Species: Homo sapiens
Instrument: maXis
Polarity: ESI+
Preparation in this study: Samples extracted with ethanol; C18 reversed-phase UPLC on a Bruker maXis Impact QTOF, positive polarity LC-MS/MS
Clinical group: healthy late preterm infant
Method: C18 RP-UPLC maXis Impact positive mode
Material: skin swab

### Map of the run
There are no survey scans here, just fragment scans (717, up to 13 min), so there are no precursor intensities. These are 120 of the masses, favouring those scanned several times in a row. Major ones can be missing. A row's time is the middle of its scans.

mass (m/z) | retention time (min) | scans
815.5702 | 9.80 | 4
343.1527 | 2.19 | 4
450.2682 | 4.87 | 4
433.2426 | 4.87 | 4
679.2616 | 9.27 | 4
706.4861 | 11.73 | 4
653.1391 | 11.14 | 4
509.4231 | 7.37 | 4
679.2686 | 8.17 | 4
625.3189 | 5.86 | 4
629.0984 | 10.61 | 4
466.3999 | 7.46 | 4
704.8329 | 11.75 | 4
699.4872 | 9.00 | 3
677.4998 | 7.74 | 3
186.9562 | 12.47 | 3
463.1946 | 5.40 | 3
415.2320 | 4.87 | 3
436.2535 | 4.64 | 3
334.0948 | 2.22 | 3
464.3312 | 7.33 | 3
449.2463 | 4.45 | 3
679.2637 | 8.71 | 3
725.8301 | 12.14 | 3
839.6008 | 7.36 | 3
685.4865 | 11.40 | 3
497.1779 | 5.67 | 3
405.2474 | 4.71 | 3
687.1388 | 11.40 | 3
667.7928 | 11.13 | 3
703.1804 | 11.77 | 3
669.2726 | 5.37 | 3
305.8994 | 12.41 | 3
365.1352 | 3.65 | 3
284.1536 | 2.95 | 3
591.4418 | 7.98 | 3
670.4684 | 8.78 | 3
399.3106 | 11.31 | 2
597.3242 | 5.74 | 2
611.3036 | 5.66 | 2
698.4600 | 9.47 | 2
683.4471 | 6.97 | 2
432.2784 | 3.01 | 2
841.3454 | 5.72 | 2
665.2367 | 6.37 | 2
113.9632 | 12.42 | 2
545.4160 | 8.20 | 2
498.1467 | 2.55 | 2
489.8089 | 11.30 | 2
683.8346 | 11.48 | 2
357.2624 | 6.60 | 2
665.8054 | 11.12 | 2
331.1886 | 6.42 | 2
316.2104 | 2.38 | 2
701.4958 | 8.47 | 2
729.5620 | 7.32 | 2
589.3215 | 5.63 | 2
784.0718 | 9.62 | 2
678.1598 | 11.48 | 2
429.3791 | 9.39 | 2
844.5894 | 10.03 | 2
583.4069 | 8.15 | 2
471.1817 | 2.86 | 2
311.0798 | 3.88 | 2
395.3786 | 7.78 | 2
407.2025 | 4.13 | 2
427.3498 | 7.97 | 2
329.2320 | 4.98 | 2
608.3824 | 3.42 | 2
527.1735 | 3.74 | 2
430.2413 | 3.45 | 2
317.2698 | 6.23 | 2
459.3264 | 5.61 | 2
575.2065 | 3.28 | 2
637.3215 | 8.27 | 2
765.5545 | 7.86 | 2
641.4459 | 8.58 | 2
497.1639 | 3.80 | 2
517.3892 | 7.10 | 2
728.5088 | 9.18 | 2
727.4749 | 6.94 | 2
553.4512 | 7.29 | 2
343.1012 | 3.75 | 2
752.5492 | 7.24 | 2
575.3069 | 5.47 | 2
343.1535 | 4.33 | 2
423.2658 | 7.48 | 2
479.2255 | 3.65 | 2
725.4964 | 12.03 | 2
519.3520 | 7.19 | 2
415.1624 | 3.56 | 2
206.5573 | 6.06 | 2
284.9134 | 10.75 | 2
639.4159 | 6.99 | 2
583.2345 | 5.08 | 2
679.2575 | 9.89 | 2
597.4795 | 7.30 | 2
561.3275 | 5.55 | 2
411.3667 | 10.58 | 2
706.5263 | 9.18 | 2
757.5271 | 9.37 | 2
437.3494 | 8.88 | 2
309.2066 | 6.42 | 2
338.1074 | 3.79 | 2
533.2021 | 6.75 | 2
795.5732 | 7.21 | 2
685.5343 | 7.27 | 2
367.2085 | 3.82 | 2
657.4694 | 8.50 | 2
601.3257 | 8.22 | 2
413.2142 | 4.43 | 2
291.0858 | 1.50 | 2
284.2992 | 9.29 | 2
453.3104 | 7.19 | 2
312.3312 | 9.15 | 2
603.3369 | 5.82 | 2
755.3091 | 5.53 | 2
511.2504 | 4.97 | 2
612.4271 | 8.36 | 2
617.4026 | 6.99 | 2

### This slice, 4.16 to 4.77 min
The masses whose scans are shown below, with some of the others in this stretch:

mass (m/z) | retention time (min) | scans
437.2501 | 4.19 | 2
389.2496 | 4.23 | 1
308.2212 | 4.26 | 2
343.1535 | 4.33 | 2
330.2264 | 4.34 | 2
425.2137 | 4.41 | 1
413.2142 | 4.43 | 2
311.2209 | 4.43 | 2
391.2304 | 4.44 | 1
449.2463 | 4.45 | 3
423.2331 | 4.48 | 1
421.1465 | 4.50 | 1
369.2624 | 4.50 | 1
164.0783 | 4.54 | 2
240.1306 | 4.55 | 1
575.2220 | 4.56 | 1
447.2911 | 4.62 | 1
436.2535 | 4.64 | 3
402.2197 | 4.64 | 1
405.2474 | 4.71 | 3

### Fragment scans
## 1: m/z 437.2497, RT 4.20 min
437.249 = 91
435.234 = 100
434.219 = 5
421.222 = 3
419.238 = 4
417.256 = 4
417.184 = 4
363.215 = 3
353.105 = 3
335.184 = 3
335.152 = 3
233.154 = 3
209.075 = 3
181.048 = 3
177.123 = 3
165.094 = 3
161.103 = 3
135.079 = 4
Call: Ion formula probably C22H38NaO7+.

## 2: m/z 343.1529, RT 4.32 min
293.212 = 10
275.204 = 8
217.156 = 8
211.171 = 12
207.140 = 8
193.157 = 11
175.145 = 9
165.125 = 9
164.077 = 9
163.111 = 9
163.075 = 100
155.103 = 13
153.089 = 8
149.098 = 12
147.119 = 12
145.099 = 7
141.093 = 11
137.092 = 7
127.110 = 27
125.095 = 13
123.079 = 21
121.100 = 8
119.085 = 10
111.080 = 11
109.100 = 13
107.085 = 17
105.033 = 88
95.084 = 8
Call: Tentatively Di(propylene glycol) dibenzoate, CC(COCC(C)OC(=O)c1ccccc1)OC(=O)c1ccccc1 or a related isomer (C20H22O5, [M+H]+). Confidence 0.58.
Annotated peaks:
207.140 C13H19O2+
163.111 C11H15O+
163.075 C10H11O2+
149.098 C10H13O+
141.093 C8H13O2+
127.110 C8H15O+
125.095 C8H13O+
121.100 C9H13+
119.085 C9H11+
111.080 C7H11O+
109.100 C8H13+
107.085 C8H11+
105.033 C7H5O+
95.084 C7H11+
Ranked candidates for C20H22O5 [M+H]+:
Di(propylene glycol) dibenzoate, CC(COCC(C)OC(=O)c1ccccc1)OC(=O)c1ccccc1, p=0.43
3-(3-benzoyloxypropoxy)propyl benzoate, O=C(OCCCOCCCOC(=O)c1ccccc1)c1ccccc1, p=0.06
other, p=0.51

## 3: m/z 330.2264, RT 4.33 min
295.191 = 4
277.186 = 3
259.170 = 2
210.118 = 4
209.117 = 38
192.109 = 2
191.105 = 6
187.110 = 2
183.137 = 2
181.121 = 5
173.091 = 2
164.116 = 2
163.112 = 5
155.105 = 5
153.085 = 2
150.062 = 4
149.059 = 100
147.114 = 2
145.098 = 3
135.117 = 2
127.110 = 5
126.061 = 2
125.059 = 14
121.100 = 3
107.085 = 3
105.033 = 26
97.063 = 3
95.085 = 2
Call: Likely formula C17H28O5 ([M+NH4]+, ion C17H32NO5+). A better scan would help confirm this. Confidence 0.76.
Annotated peaks:
181.121 C11H17O2+
163.112 C11H15O+
155.105 C9H15O2+
149.059 C9H9O2+
125.059 C7H9O2+
105.033 C7H5O+

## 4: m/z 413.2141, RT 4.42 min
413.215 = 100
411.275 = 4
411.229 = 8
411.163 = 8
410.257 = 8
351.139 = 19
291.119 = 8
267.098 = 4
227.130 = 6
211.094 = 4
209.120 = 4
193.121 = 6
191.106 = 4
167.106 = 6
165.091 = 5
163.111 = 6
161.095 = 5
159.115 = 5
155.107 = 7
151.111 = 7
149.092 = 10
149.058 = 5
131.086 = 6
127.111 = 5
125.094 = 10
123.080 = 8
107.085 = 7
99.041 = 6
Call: [M+NH4]+ of C20H29NO5S; probably latrunculin B, CC1=CC(=O)OC2CC(CCC(C)C=CCC1)OC(O)(C1CSC(=O)N1)C2 or a near isomer. A better scan would help confirm this. Confidence 0.70.
Annotated peaks:
413.215 C20H33N2O5S+ (precursor)
351.139 C17H23N2O4S+
209.120 C9H21O3S+
191.106 C12H15O2+
167.106 C10H15O2+
165.091 C10H13O2+
163.111 C11H15O+
161.095 C11H13O+
159.115 C7H15N2O2+
155.107 C9H15O2+
151.111 C10H15O+
149.092 C5H13N2O3+
149.058 C9H9O2+
131.086 C10H11+
127.111 C8H15O+
123.080 C8H11O+
107.085 C8H11+
Ranked candidates for C20H29NO5S [M+NH4]+:
latrunculin B, CC1=CC(=O)OC2CC(CCC(C)C=CCC1)OC(O)(C1CSC(=O)N1)C2, p=0.30
COC1(C2CSC(=O)N2)CC2CC(CCCC=CCCC(C)=CC(=O)O2)O1, p=0.03
CC1(C)C=CCCC=CC(=O)OC2CC(CC1)OC(O)(C1CSC(=O)N1)C2, p=0.03
other, p=0.64

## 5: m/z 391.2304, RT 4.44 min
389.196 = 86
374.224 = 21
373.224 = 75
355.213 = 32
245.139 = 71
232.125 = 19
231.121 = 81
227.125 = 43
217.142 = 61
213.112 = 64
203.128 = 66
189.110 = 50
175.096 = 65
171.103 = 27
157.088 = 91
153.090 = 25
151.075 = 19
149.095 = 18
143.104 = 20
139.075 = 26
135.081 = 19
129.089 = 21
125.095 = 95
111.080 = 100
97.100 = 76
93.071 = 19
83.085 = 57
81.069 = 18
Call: Ion formula probably C19H35O8+.
Annotated peaks:
373.224 C19H33O7+
355.213 C19H31O6+
245.139 C12H21O5+
231.121 C11H19O5+
217.142 C11H21O4+
213.112 C11H17O4+
203.128 C10H19O4+
175.096 C8H15O4+
171.103 C9H15O3+
157.088 C8H13O3+
153.090 C9H13O2+
151.075 C9H11O2+
149.095 C10H13O+
139.075 C8H11O2+
135.081 C9H11O+
125.095 C8H13O+
111.080 C7H11O+
97.100 C7H13+
93.071 C7H9+
83.085 C6H11+
81.069 C6H9+

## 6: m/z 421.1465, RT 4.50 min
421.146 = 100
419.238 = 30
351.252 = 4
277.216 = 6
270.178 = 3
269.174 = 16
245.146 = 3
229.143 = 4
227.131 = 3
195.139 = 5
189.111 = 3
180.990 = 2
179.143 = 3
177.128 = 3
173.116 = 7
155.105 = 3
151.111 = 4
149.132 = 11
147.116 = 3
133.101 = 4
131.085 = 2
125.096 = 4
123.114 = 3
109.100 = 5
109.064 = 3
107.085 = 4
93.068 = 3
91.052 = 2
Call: Ion formula probably C19H26NaO9+. A better scan would help confirm this.

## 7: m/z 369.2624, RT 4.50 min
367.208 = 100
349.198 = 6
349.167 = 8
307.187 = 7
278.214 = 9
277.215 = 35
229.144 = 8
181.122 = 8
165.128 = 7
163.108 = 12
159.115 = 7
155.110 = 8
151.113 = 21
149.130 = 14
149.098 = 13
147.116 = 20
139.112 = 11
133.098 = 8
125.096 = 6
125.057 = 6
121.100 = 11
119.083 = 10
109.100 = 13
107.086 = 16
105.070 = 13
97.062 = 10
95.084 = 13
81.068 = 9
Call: Ion formula probably C21H37O5+. Confidence 0.53.
Annotated peaks:
277.215 C18H29O2+
229.144 C12H21O4+
181.122 C11H17O2+
165.128 C11H17O+
151.113 C10H15O+
149.098 C10H13O+
147.116 C11H15+
139.112 C9H15O+
125.096 C8H13O+
121.100 C9H13+
109.100 C8H13+
107.086 C8H11+
105.070 C8H9+
95.084 C7H11+

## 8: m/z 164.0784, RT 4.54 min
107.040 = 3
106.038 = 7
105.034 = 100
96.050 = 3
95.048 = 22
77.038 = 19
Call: Ion formula C10H11O2+; adduct and structure open. The selected precursor is its M+1 isotope peak. Confidence 0.97.

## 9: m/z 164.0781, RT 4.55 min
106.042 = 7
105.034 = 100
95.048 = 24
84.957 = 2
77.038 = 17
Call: Ion formula C10H11O2+; adduct and structure open. The selected precursor is its M+1 isotope peak. Confidence 0.96.

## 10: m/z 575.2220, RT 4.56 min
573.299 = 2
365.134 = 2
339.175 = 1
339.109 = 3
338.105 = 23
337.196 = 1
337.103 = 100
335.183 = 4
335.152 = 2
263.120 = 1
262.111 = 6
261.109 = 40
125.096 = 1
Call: Ion formula probably C31H36NaO9+. Confidence 0.60.
Annotated peaks:
337.103 C18H18NaO5+
261.109 C13H18NaO4+

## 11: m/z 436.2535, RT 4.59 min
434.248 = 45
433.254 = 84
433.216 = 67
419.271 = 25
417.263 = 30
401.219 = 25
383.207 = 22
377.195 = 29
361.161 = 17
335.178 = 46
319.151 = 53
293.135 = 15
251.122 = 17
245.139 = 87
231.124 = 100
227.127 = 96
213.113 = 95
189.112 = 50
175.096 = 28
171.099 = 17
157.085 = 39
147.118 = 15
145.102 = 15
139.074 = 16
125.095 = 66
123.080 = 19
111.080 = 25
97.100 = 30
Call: Ion formula probably C20H38NO9+.
Annotated peaks:
401.219 C20H33O8+
383.207 C20H31O7+
319.151 C18H23O5+
245.139 C12H21O5+
231.124 C11H19O5+
227.127 C12H19O4+
213.113 C11H17O4+
189.112 C9H17O4+
175.096 C8H15O4+
157.085 C8H13O3+
147.118 C11H15+
145.102 C11H13+
139.074 C8H11O2+
125.095 C8H13O+
123.080 C8H11O+
111.080 C7H11O+
97.100 C7H13+

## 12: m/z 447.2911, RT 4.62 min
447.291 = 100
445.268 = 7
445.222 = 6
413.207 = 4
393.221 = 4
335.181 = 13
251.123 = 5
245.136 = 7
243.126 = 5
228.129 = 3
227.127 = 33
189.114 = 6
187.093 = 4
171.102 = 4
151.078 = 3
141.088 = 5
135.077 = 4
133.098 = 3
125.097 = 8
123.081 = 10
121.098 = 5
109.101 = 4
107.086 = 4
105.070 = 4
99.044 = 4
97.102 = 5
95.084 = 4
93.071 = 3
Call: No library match. No formula scored well. Small ions: 97.102 C7H13+, 93.071 C7H9+.

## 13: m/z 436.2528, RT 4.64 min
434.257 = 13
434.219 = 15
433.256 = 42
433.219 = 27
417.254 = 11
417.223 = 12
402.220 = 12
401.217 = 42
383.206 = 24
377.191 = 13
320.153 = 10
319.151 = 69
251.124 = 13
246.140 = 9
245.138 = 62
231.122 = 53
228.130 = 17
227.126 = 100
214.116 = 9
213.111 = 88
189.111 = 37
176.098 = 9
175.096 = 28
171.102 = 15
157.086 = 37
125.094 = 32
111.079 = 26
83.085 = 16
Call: Ion formula probably C20H38NO9+.
Annotated peaks:
401.217 C20H33O8+
383.206 C20H31O7+
245.138 C12H21O5+
231.122 C11H19O5+
227.126 C12H19O4+
213.111 C11H17O4+
189.111 C9H17O4+
175.096 C8H15O4+
171.102 C9H15O3+
157.086 C8H13O3+
111.079 C7H11O+
83.085 C6H11+

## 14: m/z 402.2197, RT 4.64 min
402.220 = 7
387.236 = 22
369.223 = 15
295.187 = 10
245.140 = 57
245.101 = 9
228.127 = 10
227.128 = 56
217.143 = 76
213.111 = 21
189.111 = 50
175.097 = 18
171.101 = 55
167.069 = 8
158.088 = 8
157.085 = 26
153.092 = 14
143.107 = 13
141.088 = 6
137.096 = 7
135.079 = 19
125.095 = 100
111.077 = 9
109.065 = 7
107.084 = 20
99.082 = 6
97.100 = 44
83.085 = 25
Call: Ion formula probably C20H33O8+. The selected precursor is its M+1 isotope peak. Confidence 0.65.

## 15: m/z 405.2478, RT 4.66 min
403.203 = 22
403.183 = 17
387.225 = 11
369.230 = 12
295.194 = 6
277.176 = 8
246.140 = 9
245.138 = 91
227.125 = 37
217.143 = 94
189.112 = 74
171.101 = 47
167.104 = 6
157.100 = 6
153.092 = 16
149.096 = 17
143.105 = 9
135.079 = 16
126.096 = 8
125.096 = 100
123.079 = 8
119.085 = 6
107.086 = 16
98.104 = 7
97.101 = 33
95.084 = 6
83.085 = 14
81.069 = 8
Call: Ion formula probably C20H37O8+.
Annotated peaks:
369.230 C20H33O6+
295.194 C17H27O4+
245.138 C12H21O5+
217.143 C11H21O4+
189.112 C9H17O4+
171.101 C9H15O3+
157.100 C12H13+
153.092 C9H13O2+
149.096 C10H13O+
143.105 C8H15O2+
135.079 C9H11O+
125.096 C8H13O+
119.085 C9H11+
107.086 C8H11+
97.101 C7H13+
83.085 C6H11+
81.069 C6H9+

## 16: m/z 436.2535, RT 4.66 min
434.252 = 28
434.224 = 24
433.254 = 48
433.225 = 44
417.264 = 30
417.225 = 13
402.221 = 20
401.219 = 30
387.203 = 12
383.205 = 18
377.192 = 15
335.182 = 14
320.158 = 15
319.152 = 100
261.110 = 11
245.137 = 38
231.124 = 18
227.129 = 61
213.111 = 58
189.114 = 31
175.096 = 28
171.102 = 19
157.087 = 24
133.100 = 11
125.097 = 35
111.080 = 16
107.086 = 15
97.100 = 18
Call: Ion formula probably C20H38NO9+.
Annotated peaks:
401.219 C20H33O8+
387.203 C19H31O8+
383.205 C20H31O7+
319.152 C18H23O5+
245.137 C12H21O5+
231.124 C11H19O5+
227.129 C12H19O4+
213.111 C11H17O4+
189.114 C9H17O4+
175.096 C8H15O4+
171.102 C9H15O3+
157.087 C8H13O3+
133.100 C10H13+
125.097 C8H13O+
111.080 C7H11O+
107.086 C8H11+
97.100 C7H13+

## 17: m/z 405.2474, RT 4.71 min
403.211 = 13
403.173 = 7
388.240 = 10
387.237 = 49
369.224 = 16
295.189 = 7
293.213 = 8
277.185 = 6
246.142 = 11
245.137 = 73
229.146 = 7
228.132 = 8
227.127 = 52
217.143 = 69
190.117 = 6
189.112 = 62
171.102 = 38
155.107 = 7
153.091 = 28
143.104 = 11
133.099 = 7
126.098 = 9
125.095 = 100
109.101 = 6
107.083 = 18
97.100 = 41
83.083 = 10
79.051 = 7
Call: Ion formula probably C20H37O8+.
Annotated peaks:
387.237 C20H35O7+
369.224 C20H33O6+
295.189 C17H27O4+
293.213 C18H29O3+
245.137 C12H21O5+
229.146 C12H21O4+
227.127 C12H19O4+
217.143 C11H21O4+
189.112 C9H17O4+
171.102 C9H15O3+
155.107 C9H15O2+
153.091 C9H13O2+
125.095 C8H13O+
109.101 C8H13+
97.100 C7H13+

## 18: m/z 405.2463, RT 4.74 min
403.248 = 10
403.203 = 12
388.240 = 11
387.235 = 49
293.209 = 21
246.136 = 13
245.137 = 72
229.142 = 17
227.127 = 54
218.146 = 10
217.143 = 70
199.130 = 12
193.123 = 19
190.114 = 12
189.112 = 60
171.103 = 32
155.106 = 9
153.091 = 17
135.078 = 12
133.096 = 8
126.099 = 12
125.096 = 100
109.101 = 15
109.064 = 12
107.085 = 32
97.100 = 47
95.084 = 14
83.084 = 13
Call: Ion formula probably C20H37O8+.
Annotated peaks:
387.235 C20H35O7+
293.209 C18H29O3+
245.137 C12H21O5+
229.142 C12H21O4+
227.127 C12H19O4+
217.143 C11H21O4+
193.123 C12H17O2+
189.112 C9H17O4+
171.103 C9H15O3+
155.106 C9H15O2+
153.091 C9H13O2+
125.096 C8H13O+
109.101 C8H13+
109.064 C7H9O+
107.085 C8H11+
97.100 C7H13+
95.084 C7H11+
83.084 C6H11+

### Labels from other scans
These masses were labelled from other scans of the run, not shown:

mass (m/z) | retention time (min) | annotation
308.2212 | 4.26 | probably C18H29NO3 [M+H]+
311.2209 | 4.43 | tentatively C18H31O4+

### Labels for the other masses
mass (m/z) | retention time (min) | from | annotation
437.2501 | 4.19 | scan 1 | tentatively C22H38NaO7+
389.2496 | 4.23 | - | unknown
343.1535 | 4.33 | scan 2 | tentatively Di(propylene glycol) dibenzoate or an isomer, C20H22O5 [M+H]+, usually a lab contaminant
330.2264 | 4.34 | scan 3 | probably C17H28O5 [M+NH4]+
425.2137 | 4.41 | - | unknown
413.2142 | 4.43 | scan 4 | likely latrunculin B or an isomer, C20H29NO5S [M+NH4]+
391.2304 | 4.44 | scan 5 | tentatively C19H35O8+
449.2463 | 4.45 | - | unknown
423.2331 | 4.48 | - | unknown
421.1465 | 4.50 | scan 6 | tentatively C19H26NaO9+
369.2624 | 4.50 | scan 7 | tentatively C21H37O5+
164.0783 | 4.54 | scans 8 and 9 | perhaps an isotope peak of C10H11O2+
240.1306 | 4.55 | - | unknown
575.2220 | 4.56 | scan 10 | tentatively C31H36NaO9+
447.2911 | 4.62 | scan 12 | unknown
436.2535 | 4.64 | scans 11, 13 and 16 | tentatively C20H38NO9+
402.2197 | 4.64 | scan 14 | perhaps an isotope peak of C20H33O8+
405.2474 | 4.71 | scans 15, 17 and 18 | tentatively C20H37O8+